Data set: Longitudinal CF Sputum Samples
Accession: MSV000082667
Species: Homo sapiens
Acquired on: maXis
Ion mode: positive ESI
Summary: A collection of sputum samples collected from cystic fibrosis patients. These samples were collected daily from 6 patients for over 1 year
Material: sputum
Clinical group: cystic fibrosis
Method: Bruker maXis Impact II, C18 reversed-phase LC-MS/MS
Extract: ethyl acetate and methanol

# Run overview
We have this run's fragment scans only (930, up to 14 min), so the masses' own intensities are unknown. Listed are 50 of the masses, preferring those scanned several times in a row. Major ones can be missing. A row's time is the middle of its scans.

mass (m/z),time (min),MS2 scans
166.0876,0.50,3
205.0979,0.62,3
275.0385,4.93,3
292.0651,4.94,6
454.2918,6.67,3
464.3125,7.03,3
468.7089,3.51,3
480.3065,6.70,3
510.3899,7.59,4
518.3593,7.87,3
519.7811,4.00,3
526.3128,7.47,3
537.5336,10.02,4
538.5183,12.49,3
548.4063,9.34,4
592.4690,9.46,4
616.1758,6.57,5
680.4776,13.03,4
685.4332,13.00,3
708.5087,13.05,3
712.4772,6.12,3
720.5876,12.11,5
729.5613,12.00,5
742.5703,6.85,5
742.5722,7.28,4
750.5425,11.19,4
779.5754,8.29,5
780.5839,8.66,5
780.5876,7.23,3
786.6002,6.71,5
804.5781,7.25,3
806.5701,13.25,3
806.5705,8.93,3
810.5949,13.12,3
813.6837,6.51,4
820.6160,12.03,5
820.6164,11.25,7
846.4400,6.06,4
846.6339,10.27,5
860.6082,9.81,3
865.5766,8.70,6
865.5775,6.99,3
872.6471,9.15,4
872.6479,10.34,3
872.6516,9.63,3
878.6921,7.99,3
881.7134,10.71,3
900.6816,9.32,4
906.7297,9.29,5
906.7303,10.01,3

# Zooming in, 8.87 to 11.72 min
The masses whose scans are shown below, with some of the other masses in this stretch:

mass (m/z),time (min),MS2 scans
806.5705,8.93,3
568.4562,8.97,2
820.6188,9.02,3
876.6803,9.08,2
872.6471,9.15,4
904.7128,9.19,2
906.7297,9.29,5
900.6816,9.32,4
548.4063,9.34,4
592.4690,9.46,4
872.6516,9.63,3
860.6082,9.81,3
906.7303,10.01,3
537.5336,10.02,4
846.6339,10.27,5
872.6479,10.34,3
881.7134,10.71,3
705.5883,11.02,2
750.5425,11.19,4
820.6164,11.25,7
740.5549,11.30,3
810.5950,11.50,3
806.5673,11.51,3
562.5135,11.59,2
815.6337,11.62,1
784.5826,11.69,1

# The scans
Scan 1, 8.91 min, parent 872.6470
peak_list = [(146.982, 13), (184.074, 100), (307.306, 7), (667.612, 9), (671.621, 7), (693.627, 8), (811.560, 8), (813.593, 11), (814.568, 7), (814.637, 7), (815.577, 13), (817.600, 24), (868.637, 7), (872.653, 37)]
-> Ion formula probably C52H91NO7P+. This scan alone may not settle the call.
Annotated peaks:
814.568 = C48H81NO7P+ (C4H10 lost)
815.577 = C48H82NO7P+•
817.600 = C48H84NO7P+•
872.653 = C52H91NO7P+ precursor

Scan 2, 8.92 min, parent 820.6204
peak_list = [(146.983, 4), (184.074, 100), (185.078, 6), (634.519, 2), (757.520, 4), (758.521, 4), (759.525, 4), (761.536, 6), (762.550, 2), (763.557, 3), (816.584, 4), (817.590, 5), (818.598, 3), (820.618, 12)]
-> Likely the lipid PC O-40:6 (C48H86NO7P, [M+H]+). This scan alone may not settle the call.

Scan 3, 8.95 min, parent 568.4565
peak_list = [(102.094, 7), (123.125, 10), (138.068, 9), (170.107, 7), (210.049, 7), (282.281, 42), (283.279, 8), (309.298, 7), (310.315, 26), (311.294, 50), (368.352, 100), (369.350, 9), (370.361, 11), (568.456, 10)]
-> C33H62NO6+; most likely C33H61NO6 as [M+H]+. No structure assigned. This scan alone may not settle the call.
Possible structures for C33H61NO6 [M+H]+ (probability):
CCCCCCCCCCCCCCCCCC(=O)OCCN1C(C)(C)CC(OC(=O)CCC(=O)O)CC1(C)C (in silico) (0.16)
none of these (0.84)
Annotated peaks:
311.294 = C20H39O2+
368.352 = C23H46NO2+
568.456 = C33H62NO6+ precursor

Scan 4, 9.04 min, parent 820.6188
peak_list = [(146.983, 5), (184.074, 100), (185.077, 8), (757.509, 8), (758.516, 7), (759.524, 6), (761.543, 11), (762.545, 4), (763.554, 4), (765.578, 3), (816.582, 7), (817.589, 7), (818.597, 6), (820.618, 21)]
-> Likely the lipid PC O-40:6 (C48H86NO7P, [M+H]+). This scan alone may not settle the call.
Annotated peaks:
146.983 = C4H4O4P+
761.543 = C45H78O7P+ (C3H9N lost)
820.618 = C48H87NO7P+ precursor

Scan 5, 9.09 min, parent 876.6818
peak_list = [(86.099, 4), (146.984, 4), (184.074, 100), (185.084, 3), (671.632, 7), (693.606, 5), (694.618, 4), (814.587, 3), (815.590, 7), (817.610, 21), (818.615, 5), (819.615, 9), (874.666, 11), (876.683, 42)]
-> C52H95NO7P+; most likely C52H94NO7P as [M+H]+. No structure assigned. This scan alone may not settle the call.
Annotated peaks:
146.984 = C4H4O4P+
671.632 = C45H83O3+
817.610 = C49H86O7P+ (C3H9N lost)
876.683 = C52H95NO7P+ precursor

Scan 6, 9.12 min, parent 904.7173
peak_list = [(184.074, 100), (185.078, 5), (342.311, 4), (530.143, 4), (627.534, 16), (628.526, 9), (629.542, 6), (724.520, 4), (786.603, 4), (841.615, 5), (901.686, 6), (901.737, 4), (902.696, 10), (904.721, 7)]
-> C54H99NO7P+; most likely C54H98NO7P as [M+H]+. No structure assigned. Likely class: Glycerophospholipids.
Annotated peaks:
627.534 = C41H71O4+
904.721 = C54H99NO7P+ precursor

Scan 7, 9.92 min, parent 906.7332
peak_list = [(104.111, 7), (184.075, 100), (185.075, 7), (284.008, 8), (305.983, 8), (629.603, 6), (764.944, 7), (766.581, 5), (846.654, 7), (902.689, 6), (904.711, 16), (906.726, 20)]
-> C54H101NO7P+; most likely C54H100NO7P as [M+H]+. No structure assigned.

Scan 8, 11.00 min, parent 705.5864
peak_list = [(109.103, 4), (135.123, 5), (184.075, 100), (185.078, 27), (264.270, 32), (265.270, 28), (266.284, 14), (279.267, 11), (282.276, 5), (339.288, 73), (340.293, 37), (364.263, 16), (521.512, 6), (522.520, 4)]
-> Likely the lipid SM 34:0;O2 (C39H81N2O6P, [M+H]+). This scan alone may not settle the call.
Annotated peaks:
266.284 = C18H36N+
279.267 = C19H35O+
339.288 = C21H39O3+
522.520 = C34H68NO2+

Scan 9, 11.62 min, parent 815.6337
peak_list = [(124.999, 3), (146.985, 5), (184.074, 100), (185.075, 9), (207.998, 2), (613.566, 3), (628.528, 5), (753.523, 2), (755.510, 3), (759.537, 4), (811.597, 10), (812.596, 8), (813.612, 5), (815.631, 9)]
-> Likely the lipid PC 38:2 (C46H88NO8P, [M+H]+). The selected precursor is its M+1 isotope peak.

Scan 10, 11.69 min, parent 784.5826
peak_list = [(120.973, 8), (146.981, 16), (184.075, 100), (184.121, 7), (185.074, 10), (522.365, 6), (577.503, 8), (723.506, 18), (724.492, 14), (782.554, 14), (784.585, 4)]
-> Likely the lipid PC 36:3 (C44H82NO8P, [M+H]+). This scan alone may not settle the call.

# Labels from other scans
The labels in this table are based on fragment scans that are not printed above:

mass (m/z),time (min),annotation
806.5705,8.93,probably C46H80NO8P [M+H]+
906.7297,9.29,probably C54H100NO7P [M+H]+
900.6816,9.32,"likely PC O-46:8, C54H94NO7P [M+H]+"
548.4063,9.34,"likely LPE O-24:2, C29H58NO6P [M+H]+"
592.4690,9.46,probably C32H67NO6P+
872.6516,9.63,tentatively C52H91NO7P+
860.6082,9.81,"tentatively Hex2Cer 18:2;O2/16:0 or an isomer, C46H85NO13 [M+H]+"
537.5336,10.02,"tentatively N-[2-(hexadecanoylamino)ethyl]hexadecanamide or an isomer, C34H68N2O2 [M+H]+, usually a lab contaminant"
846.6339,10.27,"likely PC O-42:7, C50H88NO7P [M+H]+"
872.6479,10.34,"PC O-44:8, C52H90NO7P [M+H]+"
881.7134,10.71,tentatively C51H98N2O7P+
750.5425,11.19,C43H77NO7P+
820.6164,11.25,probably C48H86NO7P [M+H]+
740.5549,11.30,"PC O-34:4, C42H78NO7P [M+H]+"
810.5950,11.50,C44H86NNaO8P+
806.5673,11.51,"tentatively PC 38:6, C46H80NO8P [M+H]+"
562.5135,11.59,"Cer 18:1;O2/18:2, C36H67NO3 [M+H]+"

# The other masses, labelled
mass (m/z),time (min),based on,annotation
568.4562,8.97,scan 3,probably C33H61NO6 [M+H]+
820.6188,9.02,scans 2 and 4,"likely PC O-40:6, C48H86NO7P [M+H]+"
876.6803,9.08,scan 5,probably C52H94NO7P [M+H]+
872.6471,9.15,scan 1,tentatively C52H91NO7P+
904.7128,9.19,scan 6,probably C54H98NO7P [M+H]+
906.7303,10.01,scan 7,probably C54H100NO7P [M+H]+
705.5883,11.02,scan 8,"likely SM 34:0;O2, C39H81N2O6P [M+H]+"
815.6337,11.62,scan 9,perhaps an isotope peak of C46H89NO8P+
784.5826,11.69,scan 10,"likely PC 36:3, C44H82NO8P [M+H]+"